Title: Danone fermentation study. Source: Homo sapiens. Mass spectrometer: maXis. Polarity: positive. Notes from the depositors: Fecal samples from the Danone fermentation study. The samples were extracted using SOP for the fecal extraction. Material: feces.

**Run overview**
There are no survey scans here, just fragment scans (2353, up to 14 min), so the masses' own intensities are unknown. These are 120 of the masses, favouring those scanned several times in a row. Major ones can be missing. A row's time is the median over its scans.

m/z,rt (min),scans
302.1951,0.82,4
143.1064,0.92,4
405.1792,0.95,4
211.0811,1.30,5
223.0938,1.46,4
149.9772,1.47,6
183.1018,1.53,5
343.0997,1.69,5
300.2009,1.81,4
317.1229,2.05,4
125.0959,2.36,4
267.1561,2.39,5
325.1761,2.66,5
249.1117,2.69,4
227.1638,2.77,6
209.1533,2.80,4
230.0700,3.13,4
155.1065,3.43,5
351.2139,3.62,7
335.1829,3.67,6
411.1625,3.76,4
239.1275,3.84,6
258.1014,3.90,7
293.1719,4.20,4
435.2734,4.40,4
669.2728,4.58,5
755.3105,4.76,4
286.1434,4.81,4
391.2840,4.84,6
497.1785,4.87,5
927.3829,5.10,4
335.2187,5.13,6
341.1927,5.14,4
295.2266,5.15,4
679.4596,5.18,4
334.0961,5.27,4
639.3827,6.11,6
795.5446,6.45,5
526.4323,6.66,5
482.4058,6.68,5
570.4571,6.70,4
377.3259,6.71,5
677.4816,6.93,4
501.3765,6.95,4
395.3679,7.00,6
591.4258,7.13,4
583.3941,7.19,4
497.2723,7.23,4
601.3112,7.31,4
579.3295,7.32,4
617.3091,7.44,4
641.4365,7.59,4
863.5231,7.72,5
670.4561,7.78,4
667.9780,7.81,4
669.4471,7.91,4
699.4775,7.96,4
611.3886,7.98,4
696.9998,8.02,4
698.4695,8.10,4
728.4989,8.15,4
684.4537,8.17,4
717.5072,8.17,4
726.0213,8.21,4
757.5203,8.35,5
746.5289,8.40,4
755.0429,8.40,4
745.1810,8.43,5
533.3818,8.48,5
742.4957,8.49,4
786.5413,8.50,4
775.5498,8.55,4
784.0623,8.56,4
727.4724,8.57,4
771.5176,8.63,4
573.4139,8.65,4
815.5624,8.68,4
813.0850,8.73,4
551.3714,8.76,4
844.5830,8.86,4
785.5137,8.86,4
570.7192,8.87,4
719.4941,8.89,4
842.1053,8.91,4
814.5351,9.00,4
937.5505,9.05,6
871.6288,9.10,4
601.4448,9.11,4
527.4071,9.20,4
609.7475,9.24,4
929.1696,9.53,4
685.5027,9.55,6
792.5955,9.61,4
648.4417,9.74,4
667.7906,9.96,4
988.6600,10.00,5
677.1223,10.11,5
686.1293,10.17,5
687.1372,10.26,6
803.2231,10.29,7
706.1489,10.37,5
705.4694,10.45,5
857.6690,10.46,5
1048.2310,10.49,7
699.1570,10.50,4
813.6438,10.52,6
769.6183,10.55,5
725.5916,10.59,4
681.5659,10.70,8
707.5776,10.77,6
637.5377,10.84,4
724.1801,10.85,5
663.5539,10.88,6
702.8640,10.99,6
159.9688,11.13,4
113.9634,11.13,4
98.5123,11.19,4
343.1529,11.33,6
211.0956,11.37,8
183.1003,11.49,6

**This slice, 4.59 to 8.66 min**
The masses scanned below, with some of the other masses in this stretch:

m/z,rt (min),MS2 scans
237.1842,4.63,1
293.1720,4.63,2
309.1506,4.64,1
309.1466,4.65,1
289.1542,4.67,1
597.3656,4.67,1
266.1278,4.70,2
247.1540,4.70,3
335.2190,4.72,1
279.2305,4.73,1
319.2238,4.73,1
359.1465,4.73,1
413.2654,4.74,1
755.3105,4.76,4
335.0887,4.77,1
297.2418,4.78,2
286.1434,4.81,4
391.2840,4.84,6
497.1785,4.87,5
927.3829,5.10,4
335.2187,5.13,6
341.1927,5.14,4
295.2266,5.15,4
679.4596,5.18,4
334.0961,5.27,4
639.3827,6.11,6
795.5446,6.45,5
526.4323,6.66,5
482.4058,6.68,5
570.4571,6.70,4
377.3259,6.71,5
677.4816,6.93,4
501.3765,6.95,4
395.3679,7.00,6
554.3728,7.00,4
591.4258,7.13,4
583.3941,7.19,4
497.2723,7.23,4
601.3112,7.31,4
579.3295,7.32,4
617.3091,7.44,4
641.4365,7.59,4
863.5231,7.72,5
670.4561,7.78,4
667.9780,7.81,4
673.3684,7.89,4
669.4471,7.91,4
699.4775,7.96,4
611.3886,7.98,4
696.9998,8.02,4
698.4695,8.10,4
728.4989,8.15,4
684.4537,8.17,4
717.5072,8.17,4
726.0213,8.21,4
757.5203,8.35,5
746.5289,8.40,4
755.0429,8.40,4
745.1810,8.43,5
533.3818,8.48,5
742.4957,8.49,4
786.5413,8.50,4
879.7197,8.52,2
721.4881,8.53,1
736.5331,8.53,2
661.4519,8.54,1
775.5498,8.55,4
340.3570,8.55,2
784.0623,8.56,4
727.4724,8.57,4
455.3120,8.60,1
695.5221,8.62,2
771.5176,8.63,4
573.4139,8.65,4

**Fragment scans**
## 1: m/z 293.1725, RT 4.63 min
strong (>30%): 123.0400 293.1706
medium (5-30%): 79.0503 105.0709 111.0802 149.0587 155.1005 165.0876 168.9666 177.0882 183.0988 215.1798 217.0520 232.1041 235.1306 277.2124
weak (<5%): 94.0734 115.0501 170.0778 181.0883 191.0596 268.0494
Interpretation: Ion formula probably C15H26NaO4+.

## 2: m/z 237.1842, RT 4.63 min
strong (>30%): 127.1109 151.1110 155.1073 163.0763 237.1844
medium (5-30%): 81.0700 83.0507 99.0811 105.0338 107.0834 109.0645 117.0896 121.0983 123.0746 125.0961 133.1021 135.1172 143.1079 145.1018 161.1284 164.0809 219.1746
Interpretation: The ion is C15H25O2+. Estimated probability 0.98.
Possible structures for C15H24O2 [M+H]+ (probability): Capsidiol, C=C(C)C1CC=C2C(O)CC(O)C(C)C2(C)C1 25% | C=CC(C)(O)CC1C=C(C)CC(C=C(C)C)O1 7% | C=CC(C)(O)CC=CC1(C)CCC(C(=C)C)O1 4% | not listed 64%
Fragment ions: 81.0700 C6H9+ | 99.0811 C6H11O+ | 105.0338 C7H5O+ | 109.0645 C7H9O+ | 125.0961 C8H13O+ | 127.1109 C8H15O+ | 135.1172 C10H15+ | 151.1110 C10H15O+ (loss of C5H10O) | 155.1073 C9H15O2+ (loss of C6H10) | 219.1746 C15H23O+ (loss of H2O) | 237.1844 precursor

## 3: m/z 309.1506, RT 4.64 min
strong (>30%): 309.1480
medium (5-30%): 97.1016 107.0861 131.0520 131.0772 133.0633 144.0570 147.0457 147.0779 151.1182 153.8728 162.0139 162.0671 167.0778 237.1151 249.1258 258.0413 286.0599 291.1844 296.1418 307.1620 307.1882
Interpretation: By mass alone: 107.0861 C8H11+, 97.1016 C7H13+.

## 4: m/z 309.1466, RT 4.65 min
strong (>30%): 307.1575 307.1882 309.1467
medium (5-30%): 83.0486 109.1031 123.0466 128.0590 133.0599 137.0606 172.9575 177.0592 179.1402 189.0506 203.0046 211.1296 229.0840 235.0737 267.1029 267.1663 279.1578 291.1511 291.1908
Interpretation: Ion formula probably C20H21O3+. A better scan would help confirm this.

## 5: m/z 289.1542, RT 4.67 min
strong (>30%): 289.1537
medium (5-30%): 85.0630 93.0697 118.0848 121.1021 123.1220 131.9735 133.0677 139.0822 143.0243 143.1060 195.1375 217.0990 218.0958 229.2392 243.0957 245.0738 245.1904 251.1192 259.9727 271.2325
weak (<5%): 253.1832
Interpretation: Ion formula probably C12H27NaO4P+. Another ion of the same compound would help confirm this.

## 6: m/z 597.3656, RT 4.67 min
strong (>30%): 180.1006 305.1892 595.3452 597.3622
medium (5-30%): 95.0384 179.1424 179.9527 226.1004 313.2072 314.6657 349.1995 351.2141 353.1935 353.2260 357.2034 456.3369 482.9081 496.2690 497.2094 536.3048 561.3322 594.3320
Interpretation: [M+H]+ of C33H48N4O6, probably Stercobilinogen, CCC1C(=O)NC(Cc2[nH]c(Cc3[nH]c(CC4NC(=O)C(C)C4CC)c(C)c3CCC(=O)O)c(CCC(=O)O)c2C)C1C. Estimated probability 0.72.
Possible structures for C33H48N4O6 [M+H]+ (probability): Stercobilinogen, CCC1C(=O)NC(Cc2[nH]c(Cc3[nH]c(CC4NC(=O)C(C)C4CC)c(C)c3CCC(=O)O)c(CCC(=O)O)c2C)C1C 72% | not listed 28%
Fragment ions: 179.1424 C12H19O+ | 180.1006 C8H12N4O+• | 305.1892 C22H25O+ | 313.2072 C11H29N4O6+ | 349.1995 C20H29O5+ | 456.3369 C31H42N3+ | 496.2690 C29H38NO6+ | 597.3622 precursor

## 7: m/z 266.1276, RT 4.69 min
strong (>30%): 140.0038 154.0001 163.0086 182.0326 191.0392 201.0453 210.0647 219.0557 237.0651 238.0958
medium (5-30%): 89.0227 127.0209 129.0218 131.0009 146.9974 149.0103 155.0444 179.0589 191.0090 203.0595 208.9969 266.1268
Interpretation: Precursor loses C2H4 to 238.0958, C4H8 to 210.0647. By mass alone: 89.0227 C3H5O3+.

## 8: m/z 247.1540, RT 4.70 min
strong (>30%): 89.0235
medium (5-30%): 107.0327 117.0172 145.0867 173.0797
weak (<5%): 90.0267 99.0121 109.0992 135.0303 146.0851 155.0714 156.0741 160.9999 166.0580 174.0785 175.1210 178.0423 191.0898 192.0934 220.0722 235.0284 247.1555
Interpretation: Ion C12H23O5+, likely [M+H]+ of C12H22O5; structure open. A better scan would help confirm this. Estimated probability 0.93.
Possible structures for C12H22O5 [M+H]+ (probability): dibutyl (s)-malate, CCCCOC(=O)CC(O)C(=O)OCCCC 17% | butyl 2-(2-butoxy-2-oxoethoxy)acetate, CCCCOC(=O)COCC(=O)OCCCC 5% | not listed 78%
Fragment ions: 89.0235 C3H5O3+ | 117.0172 C4H5O4+ | 145.0867 C7H13O3+ | 173.0797 C8H13O4+ (loss of C4H10O) | 247.1555 precursor

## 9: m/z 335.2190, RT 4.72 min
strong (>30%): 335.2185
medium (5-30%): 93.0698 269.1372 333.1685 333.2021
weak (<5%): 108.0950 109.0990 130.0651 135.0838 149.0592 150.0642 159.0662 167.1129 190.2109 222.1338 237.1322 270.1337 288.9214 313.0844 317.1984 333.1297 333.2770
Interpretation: Ion formula probably C18H32NaO4+.

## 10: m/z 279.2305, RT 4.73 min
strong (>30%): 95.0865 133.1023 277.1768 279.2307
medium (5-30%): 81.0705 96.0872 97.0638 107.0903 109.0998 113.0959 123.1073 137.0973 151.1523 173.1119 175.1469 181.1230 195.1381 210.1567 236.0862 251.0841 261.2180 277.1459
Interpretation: The ion is C18H31O2+. A better scan would help confirm this.

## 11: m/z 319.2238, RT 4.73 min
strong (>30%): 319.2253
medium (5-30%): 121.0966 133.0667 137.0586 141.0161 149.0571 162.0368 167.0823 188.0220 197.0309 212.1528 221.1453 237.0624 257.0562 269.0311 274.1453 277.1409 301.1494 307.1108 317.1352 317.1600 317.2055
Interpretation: The ion is C18H32NaO3+. Another ion of the same compound would help confirm this.

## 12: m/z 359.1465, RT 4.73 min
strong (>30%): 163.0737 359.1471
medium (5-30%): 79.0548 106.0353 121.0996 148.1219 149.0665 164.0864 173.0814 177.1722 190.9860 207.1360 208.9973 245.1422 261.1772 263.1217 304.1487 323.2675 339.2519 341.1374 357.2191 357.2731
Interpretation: Ion formula probably C18H24NaO6+.

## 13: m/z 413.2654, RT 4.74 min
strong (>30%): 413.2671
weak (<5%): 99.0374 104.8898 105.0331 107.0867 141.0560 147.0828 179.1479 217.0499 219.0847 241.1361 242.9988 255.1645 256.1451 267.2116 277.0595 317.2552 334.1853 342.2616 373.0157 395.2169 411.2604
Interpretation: Ion formula probably C24H38NaO4+. A better scan would help confirm this.

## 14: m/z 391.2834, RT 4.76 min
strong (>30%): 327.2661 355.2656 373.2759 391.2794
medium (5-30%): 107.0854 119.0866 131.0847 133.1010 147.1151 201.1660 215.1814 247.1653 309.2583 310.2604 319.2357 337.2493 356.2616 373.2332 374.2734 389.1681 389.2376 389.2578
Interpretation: The ion is C24H39O4+. A better scan would help confirm this.

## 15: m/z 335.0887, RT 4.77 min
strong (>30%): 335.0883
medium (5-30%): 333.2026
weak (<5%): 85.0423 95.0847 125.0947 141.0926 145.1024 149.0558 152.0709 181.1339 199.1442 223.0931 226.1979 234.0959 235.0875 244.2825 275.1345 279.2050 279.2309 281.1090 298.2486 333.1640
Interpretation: The ion is C18H16NaO5+. Another ion of the same compound would help confirm this.

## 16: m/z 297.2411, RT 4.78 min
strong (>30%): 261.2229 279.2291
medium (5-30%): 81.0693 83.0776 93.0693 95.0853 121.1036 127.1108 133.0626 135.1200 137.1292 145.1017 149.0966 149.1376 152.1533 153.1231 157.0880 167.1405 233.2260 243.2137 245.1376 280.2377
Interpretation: Ion formula probably C18H33O3+.

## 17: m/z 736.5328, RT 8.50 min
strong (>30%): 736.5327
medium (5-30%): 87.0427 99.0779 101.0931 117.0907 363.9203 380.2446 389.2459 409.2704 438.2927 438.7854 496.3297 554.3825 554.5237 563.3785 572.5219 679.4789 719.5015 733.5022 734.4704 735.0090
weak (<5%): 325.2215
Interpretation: The ion is C40H75NNaO9+. Another ion of the same compound would help confirm this.

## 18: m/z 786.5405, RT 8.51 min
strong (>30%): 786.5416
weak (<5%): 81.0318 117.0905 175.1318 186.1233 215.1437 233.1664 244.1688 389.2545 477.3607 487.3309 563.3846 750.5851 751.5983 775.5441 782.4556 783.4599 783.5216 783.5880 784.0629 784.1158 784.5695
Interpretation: Ion formula probably C46H77NO7P+. A better scan would help confirm this.

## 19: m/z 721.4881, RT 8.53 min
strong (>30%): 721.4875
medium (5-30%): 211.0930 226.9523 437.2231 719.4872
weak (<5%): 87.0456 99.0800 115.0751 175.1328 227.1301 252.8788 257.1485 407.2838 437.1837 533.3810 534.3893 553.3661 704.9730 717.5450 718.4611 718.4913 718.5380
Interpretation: Ion formula probably C39H70NaO10+. A better scan would help confirm this.

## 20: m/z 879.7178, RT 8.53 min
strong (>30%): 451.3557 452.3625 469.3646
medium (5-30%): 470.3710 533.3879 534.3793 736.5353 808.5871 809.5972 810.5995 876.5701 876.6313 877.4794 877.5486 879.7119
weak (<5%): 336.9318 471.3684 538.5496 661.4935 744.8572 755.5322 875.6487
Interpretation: Ion formula probably C58H96NaO4+. A better scan would help confirm this. Estimated probability 0.87.
Fragment ions: 470.3710 C29H51NaO3+• | 879.7119 precursor

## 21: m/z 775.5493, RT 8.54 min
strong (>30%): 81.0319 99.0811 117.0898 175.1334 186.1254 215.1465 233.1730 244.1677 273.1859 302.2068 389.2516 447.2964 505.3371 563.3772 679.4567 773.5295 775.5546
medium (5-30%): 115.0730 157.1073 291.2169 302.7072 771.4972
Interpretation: By mass alone: 157.1073 C6H13N4O+, 99.0811 C6H11O+.

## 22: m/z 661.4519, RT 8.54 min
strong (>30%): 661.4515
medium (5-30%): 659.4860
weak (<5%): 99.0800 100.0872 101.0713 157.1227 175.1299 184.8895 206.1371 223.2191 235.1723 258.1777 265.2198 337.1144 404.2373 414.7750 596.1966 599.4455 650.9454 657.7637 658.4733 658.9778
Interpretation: By mass alone: 157.1227 C9H17O2+, 101.0713 C4H9N2O+.

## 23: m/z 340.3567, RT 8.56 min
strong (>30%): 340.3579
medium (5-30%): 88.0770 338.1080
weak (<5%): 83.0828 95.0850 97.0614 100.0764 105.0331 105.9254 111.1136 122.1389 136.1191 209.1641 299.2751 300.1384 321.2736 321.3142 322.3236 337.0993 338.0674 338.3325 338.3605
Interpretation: Ion formula probably C22H46NO+. A better scan would help confirm this.

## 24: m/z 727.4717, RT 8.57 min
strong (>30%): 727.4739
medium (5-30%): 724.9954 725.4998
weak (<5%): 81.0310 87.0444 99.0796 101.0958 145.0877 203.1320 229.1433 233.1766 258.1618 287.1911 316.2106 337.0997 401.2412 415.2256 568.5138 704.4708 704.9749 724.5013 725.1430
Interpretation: By mass alone: 87.0444 C4H7O2+.

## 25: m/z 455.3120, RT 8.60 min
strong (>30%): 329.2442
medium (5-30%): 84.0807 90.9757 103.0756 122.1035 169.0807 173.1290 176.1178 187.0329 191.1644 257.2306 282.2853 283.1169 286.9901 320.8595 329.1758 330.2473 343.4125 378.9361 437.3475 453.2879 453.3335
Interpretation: By mass alone: 103.0756 C5H11O2+, 84.0807 C5H10N+.

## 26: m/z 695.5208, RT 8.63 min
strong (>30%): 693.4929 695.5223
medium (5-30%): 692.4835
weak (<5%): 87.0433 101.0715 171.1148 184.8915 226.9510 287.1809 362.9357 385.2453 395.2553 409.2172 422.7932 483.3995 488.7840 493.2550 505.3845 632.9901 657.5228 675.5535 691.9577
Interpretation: The ion is C42H72NaO6+. Another ion of the same compound would help confirm this.

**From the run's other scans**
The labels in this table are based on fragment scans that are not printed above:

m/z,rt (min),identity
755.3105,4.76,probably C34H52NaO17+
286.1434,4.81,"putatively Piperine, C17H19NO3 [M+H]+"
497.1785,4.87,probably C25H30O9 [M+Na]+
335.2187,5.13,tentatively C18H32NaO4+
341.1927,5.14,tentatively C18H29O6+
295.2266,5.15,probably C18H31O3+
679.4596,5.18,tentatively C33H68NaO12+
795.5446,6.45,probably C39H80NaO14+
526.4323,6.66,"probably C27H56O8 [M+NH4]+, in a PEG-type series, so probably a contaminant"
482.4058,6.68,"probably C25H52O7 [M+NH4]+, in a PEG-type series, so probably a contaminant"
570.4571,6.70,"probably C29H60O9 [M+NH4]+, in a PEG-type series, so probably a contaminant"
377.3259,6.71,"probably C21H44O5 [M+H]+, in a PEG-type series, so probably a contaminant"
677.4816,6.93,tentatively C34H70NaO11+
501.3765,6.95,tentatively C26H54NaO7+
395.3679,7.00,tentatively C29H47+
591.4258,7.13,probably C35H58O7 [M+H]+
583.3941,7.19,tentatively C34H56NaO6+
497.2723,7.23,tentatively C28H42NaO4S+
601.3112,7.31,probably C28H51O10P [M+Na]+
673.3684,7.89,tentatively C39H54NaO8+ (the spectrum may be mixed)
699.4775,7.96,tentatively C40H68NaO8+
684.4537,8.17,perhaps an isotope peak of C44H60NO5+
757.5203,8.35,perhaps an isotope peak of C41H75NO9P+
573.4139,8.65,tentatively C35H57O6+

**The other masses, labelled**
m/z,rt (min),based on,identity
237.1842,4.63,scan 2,C15H25O2+
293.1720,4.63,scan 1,tentatively C15H26NaO4+
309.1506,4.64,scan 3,unknown
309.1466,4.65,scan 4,tentatively C20H21O3+
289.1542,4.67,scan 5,tentatively C12H27NaO4P+
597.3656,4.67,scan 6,"likely Stercobilinogen, C33H48N4O6 [M+H]+"
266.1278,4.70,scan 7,unknown
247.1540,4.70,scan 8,probably C12H22O5 [M+H]+
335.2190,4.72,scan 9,tentatively C18H32NaO4+
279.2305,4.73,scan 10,probably C18H31O2+
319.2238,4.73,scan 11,probably C18H32NaO3+
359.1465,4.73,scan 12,tentatively C18H24NaO6+
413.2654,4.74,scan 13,tentatively C24H38NaO4+
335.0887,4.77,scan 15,probably C18H16NaO5+
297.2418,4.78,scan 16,tentatively C18H33O3+
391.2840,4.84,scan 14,probably C24H39O4+
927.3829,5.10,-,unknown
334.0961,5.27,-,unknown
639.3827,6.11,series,"probably a PEG-type polymer or detergent, in a series with steps of C2H4O"
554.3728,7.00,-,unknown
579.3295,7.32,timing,probably [M+H]+ of the molecule that gives 601.3112 (C28H51O10P)
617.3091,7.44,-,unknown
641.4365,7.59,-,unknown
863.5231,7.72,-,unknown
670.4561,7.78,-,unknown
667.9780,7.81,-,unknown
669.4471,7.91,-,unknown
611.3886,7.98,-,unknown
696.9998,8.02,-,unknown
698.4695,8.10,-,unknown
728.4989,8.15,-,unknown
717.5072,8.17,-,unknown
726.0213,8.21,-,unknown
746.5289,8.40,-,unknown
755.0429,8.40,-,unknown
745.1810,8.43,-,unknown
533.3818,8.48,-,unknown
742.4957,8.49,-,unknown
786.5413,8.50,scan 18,tentatively C46H77NO7P+
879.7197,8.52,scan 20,tentatively C58H96NaO4+
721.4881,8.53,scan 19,tentatively C39H70NaO10+
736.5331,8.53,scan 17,probably C40H75NNaO9+
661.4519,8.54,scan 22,unknown
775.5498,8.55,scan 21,unknown
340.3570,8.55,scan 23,tentatively C22H46NO+
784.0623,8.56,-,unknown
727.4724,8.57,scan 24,unknown
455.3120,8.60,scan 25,unknown
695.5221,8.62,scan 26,probably C42H72NaO6+
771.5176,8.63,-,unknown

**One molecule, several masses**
- At 7.31 min, 2 masses probably come from one molecule, C28H51O10P: 601.3112 [M+Na]+ and 579.3295 [M+H]+.